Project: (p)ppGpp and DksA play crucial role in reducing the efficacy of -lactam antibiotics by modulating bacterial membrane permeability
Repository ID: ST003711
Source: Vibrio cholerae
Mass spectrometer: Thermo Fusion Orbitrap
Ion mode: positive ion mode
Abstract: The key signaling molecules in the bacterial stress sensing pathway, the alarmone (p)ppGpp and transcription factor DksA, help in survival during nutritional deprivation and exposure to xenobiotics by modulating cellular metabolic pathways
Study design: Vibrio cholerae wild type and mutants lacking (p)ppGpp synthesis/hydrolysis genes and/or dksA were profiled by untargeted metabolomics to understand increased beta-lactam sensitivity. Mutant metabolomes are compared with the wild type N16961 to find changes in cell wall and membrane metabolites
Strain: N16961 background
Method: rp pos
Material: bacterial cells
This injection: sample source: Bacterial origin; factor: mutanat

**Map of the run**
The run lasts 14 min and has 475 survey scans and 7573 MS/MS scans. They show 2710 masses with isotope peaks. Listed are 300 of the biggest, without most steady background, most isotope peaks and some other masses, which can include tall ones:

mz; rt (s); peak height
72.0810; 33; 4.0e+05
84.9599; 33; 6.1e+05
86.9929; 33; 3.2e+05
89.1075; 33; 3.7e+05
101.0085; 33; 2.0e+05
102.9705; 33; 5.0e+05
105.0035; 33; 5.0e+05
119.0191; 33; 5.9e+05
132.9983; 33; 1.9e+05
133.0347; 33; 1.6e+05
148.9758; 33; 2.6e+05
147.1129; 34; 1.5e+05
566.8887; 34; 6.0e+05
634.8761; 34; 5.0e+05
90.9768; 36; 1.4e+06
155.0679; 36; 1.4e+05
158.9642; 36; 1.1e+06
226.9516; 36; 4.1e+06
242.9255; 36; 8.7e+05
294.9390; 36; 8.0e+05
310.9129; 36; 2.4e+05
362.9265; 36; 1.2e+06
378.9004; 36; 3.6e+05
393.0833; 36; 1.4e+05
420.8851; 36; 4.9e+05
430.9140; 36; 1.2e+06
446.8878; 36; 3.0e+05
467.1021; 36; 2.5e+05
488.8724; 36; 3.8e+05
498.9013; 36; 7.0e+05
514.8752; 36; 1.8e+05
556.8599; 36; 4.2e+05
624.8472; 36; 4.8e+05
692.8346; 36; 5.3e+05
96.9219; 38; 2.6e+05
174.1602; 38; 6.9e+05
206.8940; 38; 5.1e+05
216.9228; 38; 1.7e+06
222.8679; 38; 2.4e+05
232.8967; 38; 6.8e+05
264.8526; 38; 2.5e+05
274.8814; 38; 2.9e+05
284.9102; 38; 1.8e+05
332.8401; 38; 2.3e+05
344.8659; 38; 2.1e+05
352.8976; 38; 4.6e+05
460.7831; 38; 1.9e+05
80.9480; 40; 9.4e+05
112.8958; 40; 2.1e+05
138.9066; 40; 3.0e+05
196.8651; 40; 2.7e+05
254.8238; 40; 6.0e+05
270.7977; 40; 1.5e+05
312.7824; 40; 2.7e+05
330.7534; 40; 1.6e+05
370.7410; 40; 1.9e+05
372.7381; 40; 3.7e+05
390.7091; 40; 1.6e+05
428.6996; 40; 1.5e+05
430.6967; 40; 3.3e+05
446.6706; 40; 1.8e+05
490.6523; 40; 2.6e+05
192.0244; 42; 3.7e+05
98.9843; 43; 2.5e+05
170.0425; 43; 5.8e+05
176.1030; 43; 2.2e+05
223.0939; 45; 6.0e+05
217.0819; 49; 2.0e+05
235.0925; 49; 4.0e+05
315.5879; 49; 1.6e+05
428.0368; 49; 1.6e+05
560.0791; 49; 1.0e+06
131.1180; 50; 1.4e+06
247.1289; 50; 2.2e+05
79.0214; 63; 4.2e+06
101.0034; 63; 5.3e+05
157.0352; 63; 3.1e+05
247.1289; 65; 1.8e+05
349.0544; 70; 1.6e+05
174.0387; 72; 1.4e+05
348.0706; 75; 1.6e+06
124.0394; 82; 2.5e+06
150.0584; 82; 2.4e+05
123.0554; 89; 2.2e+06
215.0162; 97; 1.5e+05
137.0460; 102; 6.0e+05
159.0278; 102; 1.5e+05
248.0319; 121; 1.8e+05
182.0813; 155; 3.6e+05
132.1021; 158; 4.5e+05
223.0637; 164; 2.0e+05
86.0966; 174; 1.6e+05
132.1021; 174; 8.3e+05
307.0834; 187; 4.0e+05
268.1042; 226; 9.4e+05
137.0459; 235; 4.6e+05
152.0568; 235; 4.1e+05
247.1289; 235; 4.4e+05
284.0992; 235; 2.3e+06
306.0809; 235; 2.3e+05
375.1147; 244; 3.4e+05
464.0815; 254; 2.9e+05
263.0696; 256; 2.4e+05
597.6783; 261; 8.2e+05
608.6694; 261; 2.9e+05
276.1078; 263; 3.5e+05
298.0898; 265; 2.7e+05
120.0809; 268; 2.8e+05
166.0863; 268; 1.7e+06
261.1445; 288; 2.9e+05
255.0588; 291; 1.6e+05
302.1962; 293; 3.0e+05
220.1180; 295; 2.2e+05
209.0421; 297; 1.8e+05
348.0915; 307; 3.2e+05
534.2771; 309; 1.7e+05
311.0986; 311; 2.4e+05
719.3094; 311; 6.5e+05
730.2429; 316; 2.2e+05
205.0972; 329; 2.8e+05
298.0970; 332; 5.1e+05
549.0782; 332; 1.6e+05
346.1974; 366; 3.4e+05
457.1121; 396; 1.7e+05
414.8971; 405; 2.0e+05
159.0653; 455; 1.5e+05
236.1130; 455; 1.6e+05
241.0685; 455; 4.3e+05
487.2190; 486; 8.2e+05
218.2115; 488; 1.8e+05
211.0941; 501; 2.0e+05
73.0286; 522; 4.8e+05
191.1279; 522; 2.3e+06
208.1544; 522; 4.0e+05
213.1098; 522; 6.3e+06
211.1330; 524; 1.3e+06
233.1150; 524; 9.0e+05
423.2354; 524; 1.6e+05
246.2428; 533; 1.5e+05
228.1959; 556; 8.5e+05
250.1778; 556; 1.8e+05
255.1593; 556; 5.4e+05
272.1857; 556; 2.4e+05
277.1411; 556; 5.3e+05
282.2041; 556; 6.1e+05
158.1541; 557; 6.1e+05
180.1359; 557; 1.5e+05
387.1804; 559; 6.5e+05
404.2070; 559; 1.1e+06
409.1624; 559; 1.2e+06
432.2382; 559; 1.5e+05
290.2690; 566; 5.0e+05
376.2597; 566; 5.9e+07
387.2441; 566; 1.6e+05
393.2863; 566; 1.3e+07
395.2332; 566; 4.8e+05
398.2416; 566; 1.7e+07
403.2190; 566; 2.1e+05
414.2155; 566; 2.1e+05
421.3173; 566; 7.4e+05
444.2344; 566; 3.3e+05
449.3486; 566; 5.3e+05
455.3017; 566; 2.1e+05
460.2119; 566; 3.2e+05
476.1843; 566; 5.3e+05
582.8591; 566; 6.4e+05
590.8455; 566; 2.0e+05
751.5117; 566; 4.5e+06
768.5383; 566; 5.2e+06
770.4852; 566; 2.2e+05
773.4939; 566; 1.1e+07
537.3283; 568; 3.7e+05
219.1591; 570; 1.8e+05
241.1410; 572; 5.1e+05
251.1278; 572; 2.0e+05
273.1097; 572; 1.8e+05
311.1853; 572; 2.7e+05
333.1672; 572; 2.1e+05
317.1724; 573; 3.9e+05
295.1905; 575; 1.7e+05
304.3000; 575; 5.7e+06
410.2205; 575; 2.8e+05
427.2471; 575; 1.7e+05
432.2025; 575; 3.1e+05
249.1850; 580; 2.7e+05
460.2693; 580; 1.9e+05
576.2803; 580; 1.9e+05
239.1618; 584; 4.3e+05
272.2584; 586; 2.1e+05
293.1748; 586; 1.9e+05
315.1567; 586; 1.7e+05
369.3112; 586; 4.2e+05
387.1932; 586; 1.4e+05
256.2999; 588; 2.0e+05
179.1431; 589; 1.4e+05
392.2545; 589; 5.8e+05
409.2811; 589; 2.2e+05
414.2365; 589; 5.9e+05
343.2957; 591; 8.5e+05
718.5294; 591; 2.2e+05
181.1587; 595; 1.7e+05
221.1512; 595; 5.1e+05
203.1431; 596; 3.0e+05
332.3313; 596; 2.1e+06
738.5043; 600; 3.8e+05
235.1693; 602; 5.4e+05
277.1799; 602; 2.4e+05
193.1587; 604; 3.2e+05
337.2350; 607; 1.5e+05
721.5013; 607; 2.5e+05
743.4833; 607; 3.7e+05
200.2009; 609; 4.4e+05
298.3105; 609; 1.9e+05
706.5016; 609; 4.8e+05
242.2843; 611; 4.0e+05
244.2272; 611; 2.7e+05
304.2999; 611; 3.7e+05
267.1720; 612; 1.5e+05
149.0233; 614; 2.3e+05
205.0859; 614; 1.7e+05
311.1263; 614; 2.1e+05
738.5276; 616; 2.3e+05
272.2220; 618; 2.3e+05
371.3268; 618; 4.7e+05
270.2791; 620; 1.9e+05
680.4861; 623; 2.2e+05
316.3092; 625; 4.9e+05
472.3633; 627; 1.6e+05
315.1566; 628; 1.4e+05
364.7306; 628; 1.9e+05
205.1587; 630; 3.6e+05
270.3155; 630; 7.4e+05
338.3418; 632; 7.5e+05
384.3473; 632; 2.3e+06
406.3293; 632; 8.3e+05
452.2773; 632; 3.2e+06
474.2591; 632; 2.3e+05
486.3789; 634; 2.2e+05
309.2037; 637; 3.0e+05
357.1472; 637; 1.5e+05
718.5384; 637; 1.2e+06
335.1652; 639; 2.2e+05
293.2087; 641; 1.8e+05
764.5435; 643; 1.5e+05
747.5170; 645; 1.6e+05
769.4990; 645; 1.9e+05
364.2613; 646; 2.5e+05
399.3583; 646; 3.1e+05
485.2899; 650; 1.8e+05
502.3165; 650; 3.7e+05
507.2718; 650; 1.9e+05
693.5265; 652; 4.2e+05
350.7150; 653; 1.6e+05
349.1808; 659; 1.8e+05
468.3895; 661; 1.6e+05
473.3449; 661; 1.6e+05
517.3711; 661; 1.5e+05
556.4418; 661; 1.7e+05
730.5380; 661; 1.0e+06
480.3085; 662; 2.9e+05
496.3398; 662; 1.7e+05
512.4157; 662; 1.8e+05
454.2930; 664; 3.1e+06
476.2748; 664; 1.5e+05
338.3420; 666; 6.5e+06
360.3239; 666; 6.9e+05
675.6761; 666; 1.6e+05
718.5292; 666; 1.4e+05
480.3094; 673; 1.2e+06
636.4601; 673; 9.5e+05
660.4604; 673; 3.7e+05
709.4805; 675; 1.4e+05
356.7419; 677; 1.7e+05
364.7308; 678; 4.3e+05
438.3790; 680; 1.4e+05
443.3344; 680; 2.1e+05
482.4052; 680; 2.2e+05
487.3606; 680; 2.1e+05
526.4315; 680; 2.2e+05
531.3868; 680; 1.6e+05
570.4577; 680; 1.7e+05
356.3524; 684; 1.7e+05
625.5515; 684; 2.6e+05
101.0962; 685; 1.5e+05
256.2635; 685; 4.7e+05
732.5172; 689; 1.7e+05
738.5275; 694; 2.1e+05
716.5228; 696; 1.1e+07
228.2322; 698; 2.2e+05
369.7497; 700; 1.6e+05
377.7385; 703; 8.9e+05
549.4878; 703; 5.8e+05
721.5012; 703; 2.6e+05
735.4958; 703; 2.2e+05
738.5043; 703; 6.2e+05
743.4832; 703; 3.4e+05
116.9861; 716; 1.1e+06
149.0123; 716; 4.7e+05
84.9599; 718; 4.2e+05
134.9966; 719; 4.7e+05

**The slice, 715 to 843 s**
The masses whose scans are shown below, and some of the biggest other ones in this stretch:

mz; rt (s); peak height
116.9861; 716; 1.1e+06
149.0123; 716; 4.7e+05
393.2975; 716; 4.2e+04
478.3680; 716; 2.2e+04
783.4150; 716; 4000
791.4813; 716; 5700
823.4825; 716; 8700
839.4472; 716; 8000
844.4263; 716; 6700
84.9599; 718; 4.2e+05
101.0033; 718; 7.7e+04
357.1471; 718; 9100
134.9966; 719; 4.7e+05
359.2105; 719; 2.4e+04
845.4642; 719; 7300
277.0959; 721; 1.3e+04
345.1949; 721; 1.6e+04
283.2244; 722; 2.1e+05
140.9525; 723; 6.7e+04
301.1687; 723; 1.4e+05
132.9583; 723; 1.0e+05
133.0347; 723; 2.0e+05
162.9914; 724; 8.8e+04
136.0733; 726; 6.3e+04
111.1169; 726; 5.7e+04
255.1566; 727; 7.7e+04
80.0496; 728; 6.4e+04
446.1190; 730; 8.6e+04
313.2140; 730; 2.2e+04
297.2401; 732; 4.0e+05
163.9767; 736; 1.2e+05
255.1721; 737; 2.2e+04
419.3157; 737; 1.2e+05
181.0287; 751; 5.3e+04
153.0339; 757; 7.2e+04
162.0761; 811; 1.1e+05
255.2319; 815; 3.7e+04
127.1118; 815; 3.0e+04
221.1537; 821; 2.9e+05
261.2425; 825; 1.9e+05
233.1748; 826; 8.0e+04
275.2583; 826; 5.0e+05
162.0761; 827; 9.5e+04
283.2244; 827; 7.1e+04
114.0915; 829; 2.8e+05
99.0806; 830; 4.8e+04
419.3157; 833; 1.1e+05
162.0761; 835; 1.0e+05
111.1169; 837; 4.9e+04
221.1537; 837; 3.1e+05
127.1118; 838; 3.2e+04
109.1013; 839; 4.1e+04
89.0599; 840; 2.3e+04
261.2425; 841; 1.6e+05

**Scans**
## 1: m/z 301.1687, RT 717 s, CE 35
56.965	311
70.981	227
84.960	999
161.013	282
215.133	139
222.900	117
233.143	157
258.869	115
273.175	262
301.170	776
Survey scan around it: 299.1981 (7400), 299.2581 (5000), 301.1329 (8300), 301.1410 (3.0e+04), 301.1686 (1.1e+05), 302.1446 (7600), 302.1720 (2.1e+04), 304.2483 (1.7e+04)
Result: Reads as calcium adduct ion (CaC14H29O4+).

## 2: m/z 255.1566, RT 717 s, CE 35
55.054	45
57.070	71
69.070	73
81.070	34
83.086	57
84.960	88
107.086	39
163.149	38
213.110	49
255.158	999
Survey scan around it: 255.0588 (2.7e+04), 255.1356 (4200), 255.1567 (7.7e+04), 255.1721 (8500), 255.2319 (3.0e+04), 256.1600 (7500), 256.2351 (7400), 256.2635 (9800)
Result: Ion formula probably C12H24NaO4+. Another ion of the same compound would help confirm this. The spectrum may be mixed.
Peak assignments:
  55.054: C4H7+
  57.070: C4H9+ (loss of C8H15NaO4)
  69.070: C5H9+ (loss of C7H15NaO4)
  81.070: C6H9+
  83.086: C6H11+ (loss of C6H13NaO4)
  107.086: C8H11+
  163.149: C12H19+
  213.110: C9H18NaO4+ (loss of C3H6)
  255.158: C12H24NaO4+ precursor

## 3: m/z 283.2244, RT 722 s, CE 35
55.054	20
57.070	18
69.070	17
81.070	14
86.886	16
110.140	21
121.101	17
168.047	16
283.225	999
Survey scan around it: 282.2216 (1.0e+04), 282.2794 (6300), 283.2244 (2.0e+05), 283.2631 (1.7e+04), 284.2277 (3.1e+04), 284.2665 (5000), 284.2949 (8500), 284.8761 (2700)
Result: Ion C15H32NaO3+, likely [M+Na]+ of C15H32O3; structure open. Likely class: Organooxygen compounds. Another ion of the same compound would help confirm this.
Peak assignments:
  55.054: C4H7+
  57.070: C4H9+
  69.070: C5H9+
  81.070: C6H9+
  121.101: C9H13+
  283.225: C15H32NaO3+ precursor

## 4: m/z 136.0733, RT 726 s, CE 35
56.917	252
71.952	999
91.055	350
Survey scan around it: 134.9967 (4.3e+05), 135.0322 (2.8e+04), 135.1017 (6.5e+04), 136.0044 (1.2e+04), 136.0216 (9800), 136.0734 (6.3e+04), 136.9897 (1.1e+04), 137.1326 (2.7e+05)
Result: Composition C6H11NNaO+; not identified further. Another ion of the same compound would help confirm this.

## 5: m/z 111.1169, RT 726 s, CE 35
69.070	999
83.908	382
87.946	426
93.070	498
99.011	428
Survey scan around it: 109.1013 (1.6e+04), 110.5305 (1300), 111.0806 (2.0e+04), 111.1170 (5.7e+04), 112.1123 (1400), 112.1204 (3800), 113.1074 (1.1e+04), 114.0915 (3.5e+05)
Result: Composition C8H15+; not identified further.

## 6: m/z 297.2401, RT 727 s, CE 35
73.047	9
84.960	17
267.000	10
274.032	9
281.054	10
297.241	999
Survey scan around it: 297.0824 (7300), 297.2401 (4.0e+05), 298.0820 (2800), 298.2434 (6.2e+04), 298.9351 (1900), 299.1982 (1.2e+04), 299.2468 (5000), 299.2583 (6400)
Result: Composition C16H34NaO3+; not identified further. Another ion of the same compound would help confirm this.

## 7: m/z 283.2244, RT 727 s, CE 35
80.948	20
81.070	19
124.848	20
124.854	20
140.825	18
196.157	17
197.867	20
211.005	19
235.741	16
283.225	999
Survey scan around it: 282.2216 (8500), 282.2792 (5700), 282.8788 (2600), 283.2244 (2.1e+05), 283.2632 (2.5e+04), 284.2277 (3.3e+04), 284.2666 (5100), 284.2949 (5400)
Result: Composition C15H32NaO3+; not identified further. Another ion of the same compound would help confirm this.

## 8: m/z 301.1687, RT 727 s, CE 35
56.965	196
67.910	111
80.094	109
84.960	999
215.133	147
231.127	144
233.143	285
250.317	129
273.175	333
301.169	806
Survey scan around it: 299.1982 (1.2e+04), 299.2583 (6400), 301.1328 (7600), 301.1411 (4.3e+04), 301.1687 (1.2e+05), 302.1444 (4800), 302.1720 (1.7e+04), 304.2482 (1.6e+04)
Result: Reads as calcium adduct ion (CaC14H29O4+).

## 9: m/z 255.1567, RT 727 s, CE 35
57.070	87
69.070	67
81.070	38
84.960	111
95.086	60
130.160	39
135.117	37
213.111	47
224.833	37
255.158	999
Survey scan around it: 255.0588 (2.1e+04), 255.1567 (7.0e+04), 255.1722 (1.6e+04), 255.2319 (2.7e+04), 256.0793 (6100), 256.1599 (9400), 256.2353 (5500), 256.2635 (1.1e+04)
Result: Ion formula probably C12H24NaO4+. The spectrum may be mixed.
Peak assignments:
  57.070: C4H9+ (loss of C8H15NaO4)
  69.070: C5H9+ (loss of C7H15NaO4)
  81.070: C6H9+
  95.086: C7H11+
  135.117: C10H15+
  213.111: C9H18NaO4+ (loss of C3H6)
  255.158: C12H24NaO4+ precursor

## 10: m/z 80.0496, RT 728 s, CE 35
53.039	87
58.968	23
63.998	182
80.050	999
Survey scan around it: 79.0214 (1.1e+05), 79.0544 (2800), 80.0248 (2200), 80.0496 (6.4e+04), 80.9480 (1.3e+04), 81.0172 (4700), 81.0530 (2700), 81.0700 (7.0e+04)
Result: Ion formula probably C5H6N+.

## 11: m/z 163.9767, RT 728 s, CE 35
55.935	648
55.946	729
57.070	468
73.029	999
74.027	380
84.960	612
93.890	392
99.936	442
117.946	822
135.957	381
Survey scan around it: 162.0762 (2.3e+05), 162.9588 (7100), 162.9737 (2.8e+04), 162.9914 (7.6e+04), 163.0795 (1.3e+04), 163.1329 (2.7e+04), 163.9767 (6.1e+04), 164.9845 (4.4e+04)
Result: Reads as inorganic or metal-containing ion. A better scan would help confirm this.

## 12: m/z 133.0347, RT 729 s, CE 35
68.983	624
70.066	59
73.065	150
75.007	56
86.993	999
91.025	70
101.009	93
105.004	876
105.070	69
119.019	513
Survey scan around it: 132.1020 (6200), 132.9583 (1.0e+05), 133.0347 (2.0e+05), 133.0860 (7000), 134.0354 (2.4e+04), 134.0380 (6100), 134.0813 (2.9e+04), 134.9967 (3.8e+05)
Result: Reads as magnesium adduct ion (MgC3H9O4+).

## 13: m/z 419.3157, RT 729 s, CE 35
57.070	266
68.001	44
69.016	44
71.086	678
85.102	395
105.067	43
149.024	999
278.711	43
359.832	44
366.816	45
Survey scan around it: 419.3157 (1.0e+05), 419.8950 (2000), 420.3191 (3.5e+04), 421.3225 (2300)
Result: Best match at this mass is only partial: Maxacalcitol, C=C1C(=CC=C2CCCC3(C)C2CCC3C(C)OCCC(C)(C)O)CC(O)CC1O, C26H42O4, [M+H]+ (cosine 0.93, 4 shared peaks). Ranked ion formulas (unconfirmed): C26H43O4+ 0.83. If right, neutral C26H42O4, [M+H]+. Assuming C26H43O4+: assigned ions: 149.024 C8H5O3+, 85.102 C6H13+, 71.086 C5H11+, 57.070 C4H9+.

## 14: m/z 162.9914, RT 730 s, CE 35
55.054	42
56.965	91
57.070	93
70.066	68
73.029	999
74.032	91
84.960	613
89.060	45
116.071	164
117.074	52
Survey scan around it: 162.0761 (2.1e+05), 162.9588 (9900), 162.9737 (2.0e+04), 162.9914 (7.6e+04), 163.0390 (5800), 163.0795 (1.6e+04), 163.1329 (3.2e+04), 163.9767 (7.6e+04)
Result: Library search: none. No formula scored well. The spectrum may be mixed.

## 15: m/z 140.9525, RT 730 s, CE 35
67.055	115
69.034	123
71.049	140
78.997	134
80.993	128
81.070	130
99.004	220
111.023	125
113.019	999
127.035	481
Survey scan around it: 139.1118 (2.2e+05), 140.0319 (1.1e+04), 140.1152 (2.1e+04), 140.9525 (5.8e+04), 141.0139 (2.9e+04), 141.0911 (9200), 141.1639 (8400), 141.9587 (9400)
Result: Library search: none. No formula scored well. The spectrum may be mixed.

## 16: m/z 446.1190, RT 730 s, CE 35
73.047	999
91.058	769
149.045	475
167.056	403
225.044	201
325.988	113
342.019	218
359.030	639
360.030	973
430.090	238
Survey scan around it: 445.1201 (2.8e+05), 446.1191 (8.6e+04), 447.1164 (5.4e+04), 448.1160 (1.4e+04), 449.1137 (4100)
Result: Reads as siloxane background ion.

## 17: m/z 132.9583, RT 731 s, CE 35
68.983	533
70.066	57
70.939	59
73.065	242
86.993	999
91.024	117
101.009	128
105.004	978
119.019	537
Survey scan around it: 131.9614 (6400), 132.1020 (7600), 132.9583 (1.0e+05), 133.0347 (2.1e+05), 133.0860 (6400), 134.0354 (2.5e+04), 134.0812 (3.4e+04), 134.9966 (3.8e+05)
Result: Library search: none. No formula scored well. The spectrum may be mixed.

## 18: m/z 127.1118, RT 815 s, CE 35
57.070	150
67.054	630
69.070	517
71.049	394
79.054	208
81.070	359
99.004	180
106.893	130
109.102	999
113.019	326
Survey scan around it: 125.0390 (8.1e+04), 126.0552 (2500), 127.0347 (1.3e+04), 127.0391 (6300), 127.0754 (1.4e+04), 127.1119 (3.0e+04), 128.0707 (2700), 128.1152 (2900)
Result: Ion C8H15O+, likely [M+H]+ of C8H14O; structure open. The spectrum may be mixed.
Peak assignments:
  57.070: C4H9+ (loss of C4H6O)
  67.054: C5H7+ (loss of C3H8O)
  69.070: C5H9+ (loss of C3H6O)
  71.049: C4H7O+ (loss of C4H8)
  79.054: C6H7+
  81.070: C6H9+ (loss of C2H6O)
  109.102: C8H13+ (loss of H2O)

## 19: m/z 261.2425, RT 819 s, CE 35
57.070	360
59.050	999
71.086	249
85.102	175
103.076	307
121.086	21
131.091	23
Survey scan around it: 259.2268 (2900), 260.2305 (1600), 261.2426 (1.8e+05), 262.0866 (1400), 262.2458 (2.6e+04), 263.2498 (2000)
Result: Ion C15H33O3+, likely [M+H]+ of C15H32O3; structure open. Likely class: Organooxygen compounds.
Structure candidates for C15H32O3 [M+H]+, most likely first:
  0.45 1-[2-(2-methoxyethoxy)ethoxy]decane, CCCCCCCCCCOCCOCCOC
  0.55 none of these
Peak assignments:
  57.070: C4H9+
  59.050: C3H7O+
  71.086: C5H11+ (loss of C10H22O3)
  85.102: C6H13+ (loss of C9H20O3)
  103.076: C5H11O2+ (loss of C10H22O)

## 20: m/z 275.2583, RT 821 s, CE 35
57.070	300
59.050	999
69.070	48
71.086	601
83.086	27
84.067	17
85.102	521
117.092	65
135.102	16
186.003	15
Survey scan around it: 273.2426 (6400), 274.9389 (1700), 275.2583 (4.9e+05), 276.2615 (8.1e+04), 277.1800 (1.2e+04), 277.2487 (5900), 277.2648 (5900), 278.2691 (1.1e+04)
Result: Ion C16H35O3+, likely [M+H]+ of C16H34O3; structure open.
Structure candidates for C16H34O3 [M+H]+, most likely first:
  0.11 1-(1-decoxypropan-2-yloxy)propan-2-ol, CCCCCCCCCCOCC(C)OCC(C)O
  0.08 CC(C)CCCC(C)CCOCC(C)OCC(C)O (in silico)
  0.81 none of these
Peak assignments:
  57.070: C4H9+
  59.050: C3H7O+
  69.070: C5H9+
  71.086: C5H11+
  85.102: C6H13+ (loss of C10H22O3)
  117.092: C6H13O2+ (loss of C10H22O)

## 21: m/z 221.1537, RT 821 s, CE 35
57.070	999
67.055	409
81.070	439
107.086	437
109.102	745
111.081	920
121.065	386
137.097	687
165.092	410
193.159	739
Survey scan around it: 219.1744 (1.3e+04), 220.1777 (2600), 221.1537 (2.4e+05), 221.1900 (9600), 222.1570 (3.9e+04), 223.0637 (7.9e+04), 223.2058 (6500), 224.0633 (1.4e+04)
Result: Composition C14H21O2+; not identified further.
Peak assignments:
  57.070: C4H9+ (loss of C10H12O2)
  67.055: C5H7+ (loss of C9H14O2)
  81.070: C6H9+ (loss of C8H12O2)
  107.086: C8H11+ (loss of C6H10O2)
  109.102: C8H13+ (loss of C6H8O2)
  111.081: C7H11O+ (loss of C7H10O)
  121.065: C8H9O+ (loss of C6H12O)
  137.097: C9H13O+ (loss of C5H8O)
  165.092: C10H13O2+ (loss of C4H8)
  193.159: C13H21O+ (loss of CO)

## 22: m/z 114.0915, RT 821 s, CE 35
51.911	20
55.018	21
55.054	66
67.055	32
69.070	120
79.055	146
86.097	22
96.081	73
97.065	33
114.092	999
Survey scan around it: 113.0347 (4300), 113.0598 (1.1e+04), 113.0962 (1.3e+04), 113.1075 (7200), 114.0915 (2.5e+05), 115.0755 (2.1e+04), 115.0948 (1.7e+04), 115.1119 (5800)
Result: Composition C6H12NO+; not identified further.
Peak assignments:
  55.018: C3H3O+ (loss of C3H9N)
  55.054: C4H7+ (loss of C2H5NO)
  67.055: C5H7+ (loss of CH5NO)
  69.070: C5H9+ (loss of CH3NO)
  79.055: C6H7+ (loss of H2O + NH3)
  86.097: C5H12N+ (loss of CO)
  96.081: C6H10N+ (loss of H2O)
  97.065: C6H9O+ (loss of NH3)
  114.092: C6H12NO+ precursor

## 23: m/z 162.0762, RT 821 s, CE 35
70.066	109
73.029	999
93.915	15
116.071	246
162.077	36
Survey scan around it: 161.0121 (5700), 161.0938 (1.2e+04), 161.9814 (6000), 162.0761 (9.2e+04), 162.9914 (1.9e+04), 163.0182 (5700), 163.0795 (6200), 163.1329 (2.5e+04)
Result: Composition C6H12NO4+; not identified further.
Peak assignments:
  70.066: C4H8N+ (loss of C2H4O4)
  73.029: C3H5O2+ (loss of C3H7NO2)
  116.071: C5H10NO2+ (loss of CH2O2)
  162.077: C6H12NO4+ precursor

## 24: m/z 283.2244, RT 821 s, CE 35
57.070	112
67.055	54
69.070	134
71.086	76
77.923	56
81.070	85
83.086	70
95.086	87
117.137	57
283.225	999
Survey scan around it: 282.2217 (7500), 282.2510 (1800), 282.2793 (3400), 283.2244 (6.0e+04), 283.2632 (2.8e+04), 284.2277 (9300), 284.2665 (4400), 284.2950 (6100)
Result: Ion C15H32NaO3+, likely [M+Na]+ of C15H32O3; structure open. Another ion of the same compound would help confirm this.
Peak assignments:
  57.070: C4H9+
  67.055: C5H7+
  69.070: C5H9+
  71.086: C5H11+
  81.070: C6H9+
  83.086: C6H11+
  95.086: C7H11+
  283.225: C15H32NaO3+ precursor

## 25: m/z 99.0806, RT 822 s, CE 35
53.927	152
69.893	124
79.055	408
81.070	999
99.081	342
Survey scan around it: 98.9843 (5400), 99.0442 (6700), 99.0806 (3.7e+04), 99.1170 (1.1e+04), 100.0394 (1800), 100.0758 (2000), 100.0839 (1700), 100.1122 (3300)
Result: Composition C6H11O+; not identified further.
Structure candidates for C6H10O [M+H]+, most likely first:
  0.14 Cyclohexanone, O=C1CCCCC1
  0.05 spiro[2.3]hexan-6-ol, OC1CCC12CC2
  0.81 none of these
Peak assignments:
  81.070: C6H9+ (loss of H2O)
  99.081: C6H11O+ precursor

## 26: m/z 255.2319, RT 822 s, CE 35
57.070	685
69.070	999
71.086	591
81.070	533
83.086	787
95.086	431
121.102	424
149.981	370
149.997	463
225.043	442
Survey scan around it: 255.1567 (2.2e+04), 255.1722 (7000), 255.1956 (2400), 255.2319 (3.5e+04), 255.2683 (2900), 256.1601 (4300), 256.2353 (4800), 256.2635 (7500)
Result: Composition C16H31O2+; not identified further.
Peak assignments:
  57.070: C4H9+ (loss of C12H22O2)
  69.070: C5H9+ (loss of C11H22O2)
  71.086: C5H11+ (loss of C11H20O2)
  81.070: C6H9+ (loss of C10H22O2)
  83.086: C6H11+ (loss of C10H20O2)
  95.086: C7H11+ (loss of C9H20O2)
  121.102: C9H13+

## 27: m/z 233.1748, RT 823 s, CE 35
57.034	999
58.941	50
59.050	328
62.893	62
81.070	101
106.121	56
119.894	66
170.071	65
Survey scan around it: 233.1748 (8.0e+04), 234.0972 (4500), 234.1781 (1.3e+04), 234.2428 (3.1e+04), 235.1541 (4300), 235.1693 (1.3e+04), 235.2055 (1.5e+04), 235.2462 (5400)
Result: Composition C12H25O4+; not identified further.
Structure candidates, most likely first:
  0.05 C=CCOCC(C)OCC(C)OCC(C)O as [M+H]+
  0.05 Tetrapropylene glycol, CC(O)COC(C)COC(C)COC(C)CO as [M+H-H2O]+
  0.90 none of these
Peak assignments:
  57.034: C3H5O+ (loss of C9H20O3)
  59.050: C3H7O+ (loss of C9H18O3)
  81.070: C6H9+

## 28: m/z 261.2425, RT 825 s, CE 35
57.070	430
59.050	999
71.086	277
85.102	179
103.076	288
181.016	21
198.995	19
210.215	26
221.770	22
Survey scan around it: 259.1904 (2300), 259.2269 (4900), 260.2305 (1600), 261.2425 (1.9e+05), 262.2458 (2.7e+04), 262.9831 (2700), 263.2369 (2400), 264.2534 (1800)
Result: Ion C15H33O3+, likely [M+H]+ of C15H32O3; structure open.
Structure candidates for C15H32O3 [M+H]+, most likely first:
  0.45 1-[2-(2-methoxyethoxy)ethoxy]decane, CCCCCCCCCCOCCOCCOC
  0.55 none of these
Peak assignments:
  57.070: C4H9+
  59.050: C3H7O+
  71.086: C5H11+ (loss of C10H22O3)
  85.102: C6H13+ (loss of C9H20O3)
  103.076: C5H11O2+ (loss of C10H22O)

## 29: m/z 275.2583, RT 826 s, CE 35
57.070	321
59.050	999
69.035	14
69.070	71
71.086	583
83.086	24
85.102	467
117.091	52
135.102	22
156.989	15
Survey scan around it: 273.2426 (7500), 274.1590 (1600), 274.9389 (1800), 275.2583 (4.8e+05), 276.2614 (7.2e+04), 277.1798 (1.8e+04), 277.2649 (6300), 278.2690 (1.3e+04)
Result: Ion C16H35O3+, likely [M+H]+ of C16H34O3; structure open.
Structure candidates for C16H34O3 [M+H]+, most likely first:
  0.11 1-(1-decoxypropan-2-yloxy)propan-2-ol, CCCCCCCCCCOCC(C)OCC(C)O
  0.08 CC(C)CCCC(C)CCOCC(C)OCC(C)O (in silico)
  0.81 none of these
Peak assignments:
  57.070: C4H9+
  59.050: C3H7O+
  69.070: C5H9+
  71.086: C5H11+
  85.102: C6H13+ (loss of C10H22O3)
  117.091: C6H13O2+ (loss of C10H22O)

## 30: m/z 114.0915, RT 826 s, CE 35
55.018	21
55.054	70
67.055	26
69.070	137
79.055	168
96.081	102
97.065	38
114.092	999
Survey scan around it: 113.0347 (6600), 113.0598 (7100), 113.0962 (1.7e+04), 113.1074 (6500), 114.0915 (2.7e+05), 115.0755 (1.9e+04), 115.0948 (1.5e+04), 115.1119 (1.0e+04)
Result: Composition C6H12NO+; not identified further.
Peak assignments:
  55.018: C3H3O+ (loss of C3H9N)
  55.054: C4H7+ (loss of C2H5NO)
  67.055: C5H7+ (loss of CH5NO)
  69.070: C5H9+ (loss of CH3NO)
  79.055: C6H7+ (loss of H2O + NH3)
  96.081: C6H10N+ (loss of H2O)
  97.065: C6H9O+ (loss of NH3)
  114.092: C6H12NO+ precursor

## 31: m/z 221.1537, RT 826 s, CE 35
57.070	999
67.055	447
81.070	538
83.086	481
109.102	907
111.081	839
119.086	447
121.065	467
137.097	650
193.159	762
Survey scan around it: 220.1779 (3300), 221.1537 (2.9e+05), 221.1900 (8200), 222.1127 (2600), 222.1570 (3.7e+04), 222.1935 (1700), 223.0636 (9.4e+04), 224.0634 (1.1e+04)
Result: Composition C14H21O2+; not identified further.
Peak assignments:
  57.070: C4H9+ (loss of C10H12O2)
  67.055: C5H7+ (loss of C9H14O2)
  81.070: C6H9+ (loss of C8H12O2)
  83.086: C6H11+ (loss of C8H10O2)
  109.102: C8H13+ (loss of C6H8O2)
  111.081: C7H11O+ (loss of C7H10O)
  119.086: C9H11+ (loss of C5H10O2)
  121.065: C8H9O+ (loss of C6H12O)
  137.097: C9H13O+ (loss of C5H8O)
  193.159: C13H21O+ (loss of CO)

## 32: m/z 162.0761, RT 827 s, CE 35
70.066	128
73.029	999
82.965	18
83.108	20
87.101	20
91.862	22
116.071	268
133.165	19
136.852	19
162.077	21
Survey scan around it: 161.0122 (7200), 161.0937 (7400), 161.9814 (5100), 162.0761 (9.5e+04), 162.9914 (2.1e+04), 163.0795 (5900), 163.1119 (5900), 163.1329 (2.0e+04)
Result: Composition C6H12NO4+; not identified further.
Peak assignments:
  70.066: C4H8N+ (loss of C2H4O4)
  73.029: C3H5O2+ (loss of C3H7NO2)
  116.071: C5H10NO2+ (loss of CH2O2)
  162.077: C6H12NO4+ precursor

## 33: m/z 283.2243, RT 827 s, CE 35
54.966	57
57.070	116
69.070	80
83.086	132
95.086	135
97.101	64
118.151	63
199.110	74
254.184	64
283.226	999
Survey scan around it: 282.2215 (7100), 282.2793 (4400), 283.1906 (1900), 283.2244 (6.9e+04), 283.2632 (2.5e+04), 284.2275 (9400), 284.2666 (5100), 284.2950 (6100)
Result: Ion C15H32NaO3+, likely [M+Na]+ of C15H32O3; structure open. Likely class: Organooxygen compounds. Another ion of the same compound would help confirm this.
Peak assignments:
  57.070: C4H9+
  69.070: C5H9+
  83.086: C6H11+
  95.086: C7H11+
  97.101: C7H13+
  283.226: C15H32NaO3+ precursor

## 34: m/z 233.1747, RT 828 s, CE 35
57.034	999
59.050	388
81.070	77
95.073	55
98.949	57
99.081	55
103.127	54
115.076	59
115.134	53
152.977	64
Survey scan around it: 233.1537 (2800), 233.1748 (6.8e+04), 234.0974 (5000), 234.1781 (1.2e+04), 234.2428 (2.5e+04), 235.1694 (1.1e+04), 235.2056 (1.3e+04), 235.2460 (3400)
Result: Composition C12H25O4+; not identified further.
Structure candidates, most likely first:
  0.05 C=CCOCC(C)OCC(C)OCC(C)O as [M+H]+
  0.05 Tetrapropylene glycol, CC(O)COC(C)COC(C)COC(C)CO as [M+H-H2O]+
  0.90 none of these
Peak assignments:
  57.034: C3H5O+ (loss of C9H20O3)
  59.050: C3H7O+ (loss of C9H18O3)
  81.070: C6H9+
  99.081: C6H11O+ (loss of C6H14O3)
  115.076: C6H11O2+ (loss of C6H14O2)

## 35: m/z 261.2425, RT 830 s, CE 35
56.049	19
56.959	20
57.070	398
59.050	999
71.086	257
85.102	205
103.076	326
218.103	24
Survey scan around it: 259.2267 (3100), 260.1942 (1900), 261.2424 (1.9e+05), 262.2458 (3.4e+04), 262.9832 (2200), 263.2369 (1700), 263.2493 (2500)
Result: Ion C15H33O3+, likely [M+H]+ of C15H32O3; structure open. Likely class: Organooxygen compounds.
Structure candidates for C15H32O3 [M+H]+, most likely first:
  0.45 1-[2-(2-methoxyethoxy)ethoxy]decane, CCCCCCCCCCOCCOCCOC
  0.55 none of these
Peak assignments:
  57.070: C4H9+
  59.050: C3H7O+
  71.086: C5H11+ (loss of C10H22O3)
  85.102: C6H13+ (loss of C9H20O3)
  103.076: C5H11O2+ (loss of C10H22O)

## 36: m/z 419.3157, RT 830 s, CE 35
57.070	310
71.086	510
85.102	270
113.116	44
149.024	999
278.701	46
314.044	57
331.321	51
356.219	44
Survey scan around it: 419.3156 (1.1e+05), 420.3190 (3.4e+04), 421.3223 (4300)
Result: Formula only (level 4): C26H42O4, [M+H]+.
Peak assignments:
  57.070: C4H9+
  71.086: C5H11+
  85.102: C6H13+
  149.024: C8H5O3+

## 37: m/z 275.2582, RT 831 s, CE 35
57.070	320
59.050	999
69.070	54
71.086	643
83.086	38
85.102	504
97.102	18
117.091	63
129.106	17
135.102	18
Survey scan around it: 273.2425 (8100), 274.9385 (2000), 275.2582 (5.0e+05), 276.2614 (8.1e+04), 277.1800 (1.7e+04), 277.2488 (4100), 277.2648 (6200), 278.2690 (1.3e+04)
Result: Ion C16H35O3+, likely [M+H]+ of C16H34O3; structure open.
Structure candidates for C16H34O3 [M+H]+, most likely first:
  0.11 1-(1-decoxypropan-2-yloxy)propan-2-ol, CCCCCCCCCCOCC(C)OCC(C)O
  0.08 CC(C)CCCC(C)CCOCC(C)OCC(C)O (in silico)
  0.81 none of these
Peak assignments:
  57.070: C4H9+
  59.050: C3H7O+
  69.070: C5H9+
  71.086: C5H11+
  85.102: C6H13+ (loss of C10H22O3)
  117.091: C6H13O2+ (loss of C10H22O)

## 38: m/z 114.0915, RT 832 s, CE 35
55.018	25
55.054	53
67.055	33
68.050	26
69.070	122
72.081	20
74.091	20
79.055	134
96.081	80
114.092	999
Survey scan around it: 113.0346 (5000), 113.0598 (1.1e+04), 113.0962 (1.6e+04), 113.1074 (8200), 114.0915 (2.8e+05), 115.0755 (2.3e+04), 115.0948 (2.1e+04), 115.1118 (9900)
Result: Composition C6H12NO+; not identified further.
Peak assignments:
  55.018: C3H3O+ (loss of C3H9N)
  55.054: C4H7+ (loss of C2H5NO)
  67.055: C5H7+ (loss of CH5NO)
  68.050: C4H6N+ (loss of C2H6O)
  69.070: C5H9+ (loss of CH3NO)
  72.081: C4H10N+ (loss of C2H2O)
  79.055: C6H7+ (loss of H2O + NH3)
  96.081: C6H10N+ (loss of H2O)
  114.092: C6H12NO+ precursor

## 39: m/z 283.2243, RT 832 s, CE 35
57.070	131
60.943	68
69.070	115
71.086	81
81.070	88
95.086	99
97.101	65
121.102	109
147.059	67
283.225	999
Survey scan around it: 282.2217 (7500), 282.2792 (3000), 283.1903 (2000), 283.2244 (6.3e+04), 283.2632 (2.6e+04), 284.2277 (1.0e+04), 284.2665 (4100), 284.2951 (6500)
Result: Ion C15H32NaO3+, likely [M+Na]+ of C15H32O3; structure open. Likely class: Organooxygen compounds. Another ion of the same compound would help confirm this.
Peak assignments:
  57.070: C4H9+
  69.070: C5H9+
  71.086: C5H11+
  81.070: C6H9+
  95.086: C7H11+
  97.101: C7H13+
  121.102: C9H13+
  283.225: C15H32NaO3+ precursor

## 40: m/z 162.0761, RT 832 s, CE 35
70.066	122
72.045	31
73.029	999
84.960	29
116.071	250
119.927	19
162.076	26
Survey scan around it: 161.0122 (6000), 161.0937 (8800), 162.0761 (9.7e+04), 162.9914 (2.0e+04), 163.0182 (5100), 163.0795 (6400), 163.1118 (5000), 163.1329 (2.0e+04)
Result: Composition C6H12NO4+; not identified further.
Peak assignments:
  70.066: C4H8N+ (loss of C2H4O4)
  73.029: C3H5O2+ (loss of C3H7NO2)
  116.071: C5H10NO2+ (loss of CH2O2)
  162.076: C6H12NO4+ precursor

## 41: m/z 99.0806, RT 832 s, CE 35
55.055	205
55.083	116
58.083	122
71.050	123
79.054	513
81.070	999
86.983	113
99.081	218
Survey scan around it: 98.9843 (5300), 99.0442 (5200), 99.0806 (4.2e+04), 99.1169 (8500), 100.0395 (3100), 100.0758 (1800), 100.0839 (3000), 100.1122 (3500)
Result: Ion C6H11O+, likely [M+H]+ of C6H10O; structure open.
Structure candidates for C6H10O [M+H]+, most likely first:
  0.12 Cyclohexanone, O=C1CCCCC1
  0.08 3-methylcyclopentanone, CC1CCC(=O)C1
  0.07 4-hexen-3-one, CC=CC(=O)CC
  0.73 none of these
Peak assignments:
  55.055: C4H7+ (loss of C2H4O)
  71.050: C4H7O+ (loss of C2H4)
  81.070: C6H9+ (loss of H2O)
  99.081: C6H11O+ precursor

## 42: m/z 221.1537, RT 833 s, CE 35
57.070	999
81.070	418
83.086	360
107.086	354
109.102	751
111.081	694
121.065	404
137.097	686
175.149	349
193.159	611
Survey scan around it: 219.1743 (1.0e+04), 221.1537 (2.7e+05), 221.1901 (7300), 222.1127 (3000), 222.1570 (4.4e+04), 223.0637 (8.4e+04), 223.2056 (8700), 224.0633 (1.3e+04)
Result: Composition C14H21O2+; not identified further.
Peak assignments:
  57.070: C4H9+ (loss of C10H12O2)
  81.070: C6H9+ (loss of C8H12O2)
  83.086: C6H11+ (loss of C8H10O2)
  107.086: C8H11+ (loss of C6H10O2)
  109.102: C8H13+ (loss of C6H8O2)
  111.081: C7H11O+ (loss of C7H10O)
  121.065: C8H9O+ (loss of C6H12O)
  137.097: C9H13O+ (loss of C5H8O)
  175.149: C13H19+ (loss of CH2O2)
  193.159: C13H21O+ (loss of CO)

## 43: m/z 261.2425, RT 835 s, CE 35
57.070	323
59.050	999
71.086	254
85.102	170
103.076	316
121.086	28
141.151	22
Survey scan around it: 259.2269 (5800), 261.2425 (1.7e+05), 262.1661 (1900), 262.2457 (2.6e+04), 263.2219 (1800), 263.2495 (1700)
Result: Ion C15H33O3+, likely [M+H]+ of C15H32O3; structure open.
Structure candidates for C15H32O3 [M+H]+, most likely first:
  0.45 1-[2-(2-methoxyethoxy)ethoxy]decane, CCCCCCCCCCOCCOCCOC
  0.55 none of these
Peak assignments:
  57.070: C4H9+
  59.050: C3H7O+
  71.086: C5H11+ (loss of C10H22O3)
  85.102: C6H13+ (loss of C9H20O3)
  103.076: C5H11O2+ (loss of C10H22O)

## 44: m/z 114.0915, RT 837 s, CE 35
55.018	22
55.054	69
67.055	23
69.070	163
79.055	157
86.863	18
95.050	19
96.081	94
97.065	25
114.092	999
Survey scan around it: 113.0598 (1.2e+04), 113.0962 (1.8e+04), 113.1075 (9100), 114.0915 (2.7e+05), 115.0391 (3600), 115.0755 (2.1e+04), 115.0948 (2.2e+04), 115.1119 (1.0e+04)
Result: Composition C6H12NO+; not identified further.
Peak assignments:
  55.018: C3H3O+ (loss of C3H9N)
  55.054: C4H7+ (loss of C2H5NO)
  67.055: C5H7+ (loss of CH5NO)
  69.070: C5H9+ (loss of CH3NO)
  79.055: C6H7+ (loss of H2O + NH3)
  96.081: C6H10N+ (loss of H2O)
  97.065: C6H9O+ (loss of NH3)
  114.092: C6H12NO+ precursor

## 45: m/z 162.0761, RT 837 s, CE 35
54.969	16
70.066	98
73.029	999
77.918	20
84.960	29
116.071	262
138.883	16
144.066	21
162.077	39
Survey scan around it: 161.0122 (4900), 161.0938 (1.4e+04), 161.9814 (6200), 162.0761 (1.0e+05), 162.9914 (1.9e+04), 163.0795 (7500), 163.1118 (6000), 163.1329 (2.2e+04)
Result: Composition C6H12NO4+; not identified further.
Peak assignments:
  70.066: C4H8N+ (loss of C2H4O4)
  73.029: C3H5O2+ (loss of C3H7NO2)
  116.071: C5H10NO2+ (loss of CH2O2)
  162.077: C6H12NO4+ precursor

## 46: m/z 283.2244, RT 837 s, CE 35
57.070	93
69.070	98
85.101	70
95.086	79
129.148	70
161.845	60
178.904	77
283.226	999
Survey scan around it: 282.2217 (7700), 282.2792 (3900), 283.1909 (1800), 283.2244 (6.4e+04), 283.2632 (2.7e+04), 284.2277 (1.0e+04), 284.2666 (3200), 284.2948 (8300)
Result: Ion C15H32NaO3+, likely [M+Na]+ of C15H32O3; structure open. Likely class: Organooxygen compounds. Another ion of the same compound would help confirm this.
Peak assignments:
  57.070: C4H9+
  69.070: C5H9+
  85.101: C6H13+ (loss of C9H19NaO3)
  95.086: C7H11+
  283.226: C15H32NaO3+ precursor

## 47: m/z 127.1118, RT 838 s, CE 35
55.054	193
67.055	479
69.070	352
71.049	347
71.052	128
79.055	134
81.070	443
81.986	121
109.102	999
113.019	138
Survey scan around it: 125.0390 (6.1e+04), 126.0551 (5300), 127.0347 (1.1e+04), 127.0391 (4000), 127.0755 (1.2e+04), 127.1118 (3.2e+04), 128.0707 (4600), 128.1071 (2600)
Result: Ion C8H15O+, likely [M+H]+ of C8H14O; structure open.
Peak assignments:
  55.054: C4H7+ (loss of C4H8O)
  67.055: C5H7+ (loss of C3H8O)
  69.070: C5H9+ (loss of C3H6O)
  71.049: C4H7O+ (loss of C4H8)
  79.055: C6H7+
  81.070: C6H9+ (loss of C2H6O)
  109.102: C8H13+ (loss of H2O)

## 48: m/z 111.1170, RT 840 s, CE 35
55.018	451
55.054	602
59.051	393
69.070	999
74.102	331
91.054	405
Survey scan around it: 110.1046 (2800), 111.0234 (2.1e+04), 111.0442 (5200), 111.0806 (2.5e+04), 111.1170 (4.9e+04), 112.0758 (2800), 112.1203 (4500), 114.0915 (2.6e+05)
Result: Composition C8H15+; not identified further.
Peak assignments:
  55.054: C4H7+ (loss of C4H8)
  69.070: C5H9+ (loss of C3H6)

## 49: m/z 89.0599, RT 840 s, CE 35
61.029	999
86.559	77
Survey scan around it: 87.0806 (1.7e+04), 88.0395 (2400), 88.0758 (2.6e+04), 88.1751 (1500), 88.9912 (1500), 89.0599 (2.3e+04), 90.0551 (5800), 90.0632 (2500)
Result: Tentatively Ethyl acetate, CCOC(C)=O (C4H8O2, [M+H]+). A better scan would help confirm this.
Structure candidates for C4H8O2 [M+H]+, most likely first:
  0.54 Ethyl acetate, CCOC(C)=O
  0.08 Isopropyl formate, CC(C)OC=O
  0.03 1,3-Dioxane, C1COCOC1
  0.35 none of these
Peak assignments:
  61.029: C2H5O2+ (loss of C2H4)

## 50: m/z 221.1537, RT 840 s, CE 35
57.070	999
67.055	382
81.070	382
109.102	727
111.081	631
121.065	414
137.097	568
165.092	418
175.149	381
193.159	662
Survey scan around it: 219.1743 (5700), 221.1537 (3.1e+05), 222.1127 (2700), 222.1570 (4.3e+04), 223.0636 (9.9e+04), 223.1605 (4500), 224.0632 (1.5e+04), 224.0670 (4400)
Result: Composition C14H21O2+; not identified further.
Peak assignments:
  57.070: C4H9+ (loss of C10H12O2)
  67.055: C5H7+ (loss of C9H14O2)
  81.070: C6H9+ (loss of C8H12O2)
  109.102: C8H13+ (loss of C6H8O2)
  111.081: C7H11O+ (loss of C7H10O)
  121.065: C8H9O+ (loss of C6H12O)
  137.097: C9H13O+ (loss of C5H8O)
  165.092: C10H13O2+ (loss of C4H8)
  175.149: C13H19+ (loss of CH2O2)
  193.159: C13H21O+ (loss of CO)

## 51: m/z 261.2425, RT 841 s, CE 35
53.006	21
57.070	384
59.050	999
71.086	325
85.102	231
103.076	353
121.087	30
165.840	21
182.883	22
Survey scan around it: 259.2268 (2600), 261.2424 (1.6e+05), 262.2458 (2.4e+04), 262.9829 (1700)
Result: Ion C15H33O3+, likely [M+H]+ of C15H32O3; structure open.
Structure candidates for C15H32O3 [M+H]+, most likely first:
  0.45 1-[2-(2-methoxyethoxy)ethoxy]decane, CCCCCCCCCCOCCOCCOC
  0.55 none of these
Peak assignments:
  57.070: C4H9+
  59.050: C3H7O+
  71.086: C5H11+ (loss of C10H22O3)
  85.102: C6H13+ (loss of C9H20O3)
  103.076: C5H11O2+ (loss of C10H22O)

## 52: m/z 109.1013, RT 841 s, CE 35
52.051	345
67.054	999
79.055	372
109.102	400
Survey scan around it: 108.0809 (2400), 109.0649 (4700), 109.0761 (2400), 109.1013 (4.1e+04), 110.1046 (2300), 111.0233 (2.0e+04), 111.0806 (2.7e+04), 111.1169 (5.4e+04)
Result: Composition C8H13+; not identified further.
Peak assignments:
  67.054: C5H7+ (loss of C3H6)
  79.055: C6H7+ (loss of C2H6)
  109.102: C8H13+ precursor

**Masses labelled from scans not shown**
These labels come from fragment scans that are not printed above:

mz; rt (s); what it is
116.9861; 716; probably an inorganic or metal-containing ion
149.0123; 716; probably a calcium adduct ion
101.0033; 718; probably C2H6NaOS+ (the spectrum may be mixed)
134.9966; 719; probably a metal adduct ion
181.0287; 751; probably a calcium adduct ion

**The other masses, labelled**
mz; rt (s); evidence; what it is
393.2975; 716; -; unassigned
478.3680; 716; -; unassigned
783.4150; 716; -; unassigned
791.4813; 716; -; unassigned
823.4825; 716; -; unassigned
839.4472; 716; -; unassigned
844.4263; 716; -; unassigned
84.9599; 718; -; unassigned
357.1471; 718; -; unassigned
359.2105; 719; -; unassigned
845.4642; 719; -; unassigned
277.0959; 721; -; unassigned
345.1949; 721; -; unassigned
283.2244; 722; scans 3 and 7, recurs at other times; probably C15H32O3 [M+Na]+ (perhaps background, or a peak's tail)
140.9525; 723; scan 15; unassigned
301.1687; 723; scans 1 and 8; probably a calcium adduct ion
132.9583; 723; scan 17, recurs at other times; unassigned (perhaps background, or a peak's tail)
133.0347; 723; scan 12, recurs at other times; probably a magnesium adduct ion (perhaps background, or a peak's tail)
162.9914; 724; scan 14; unassigned
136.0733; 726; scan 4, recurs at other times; probably C6H11NNaO+ (perhaps background, or a peak's tail)
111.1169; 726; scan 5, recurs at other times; probably C8H15+ (perhaps background, or a peak's tail)
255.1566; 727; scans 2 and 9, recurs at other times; tentatively C12H24NaO4+ (the spectrum may be mixed) (perhaps background, or a peak's tail)
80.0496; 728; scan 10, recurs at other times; tentatively C5H6N+ (perhaps background, or a peak's tail)
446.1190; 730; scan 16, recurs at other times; probably a siloxane background ion (perhaps background, or a peak's tail)
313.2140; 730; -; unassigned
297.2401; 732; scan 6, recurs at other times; probably C16H34NaO3+ (perhaps background, or a peak's tail)
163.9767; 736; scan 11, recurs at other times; probably an inorganic or metal-containing ion (perhaps background, or a peak's tail)
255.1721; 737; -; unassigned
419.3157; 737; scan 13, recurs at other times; unassigned (perhaps background, or a peak's tail)
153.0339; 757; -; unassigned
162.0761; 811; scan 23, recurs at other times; C6H12NO4+ (perhaps background, or a peak's tail)
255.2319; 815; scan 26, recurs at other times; C16H31O2+ (perhaps background, or a peak's tail)
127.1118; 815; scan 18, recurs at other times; probably C8H14O [M+H]+ (the spectrum may be mixed) (perhaps background, or a peak's tail)
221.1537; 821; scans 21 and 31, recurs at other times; C14H21O2+ (perhaps background, or a peak's tail)
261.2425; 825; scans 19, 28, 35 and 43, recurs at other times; probably C15H32O3 [M+H]+ (perhaps background, or a peak's tail)
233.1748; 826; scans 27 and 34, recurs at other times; C12H25O4+ (perhaps background, or a peak's tail)
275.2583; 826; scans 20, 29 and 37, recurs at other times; probably C16H34O3 [M+H]+ (perhaps background, or a peak's tail)
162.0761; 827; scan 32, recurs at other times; C6H12NO4+ (perhaps background, or a peak's tail)
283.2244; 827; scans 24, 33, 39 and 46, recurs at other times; probably C15H32O3 [M+Na]+ (perhaps background, or a peak's tail)
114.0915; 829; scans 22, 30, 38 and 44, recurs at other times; C6H12NO+ (perhaps background, or a peak's tail)
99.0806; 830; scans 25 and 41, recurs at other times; probably C6H10O [M+H]+ (perhaps background, or a peak's tail)
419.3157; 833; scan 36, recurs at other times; probably C26H42O4 [M+H]+ (perhaps background, or a peak's tail)
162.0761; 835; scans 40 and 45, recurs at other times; C6H12NO4+ (perhaps background, or a peak's tail)
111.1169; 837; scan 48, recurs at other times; C8H15+ (perhaps background, or a peak's tail)
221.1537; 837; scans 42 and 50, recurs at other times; C14H21O2+ (perhaps background, or a peak's tail)
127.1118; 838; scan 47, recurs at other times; probably C8H14O [M+H]+ (perhaps background, or a peak's tail)
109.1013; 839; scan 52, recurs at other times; C8H13+ (perhaps background, or a peak's tail)
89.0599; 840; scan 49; tentatively Ethyl acetate, C4H8O2 [M+H]+, usually a lab contaminant
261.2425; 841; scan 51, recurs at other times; probably C15H32O3 [M+H]+ (perhaps background, or a peak's tail)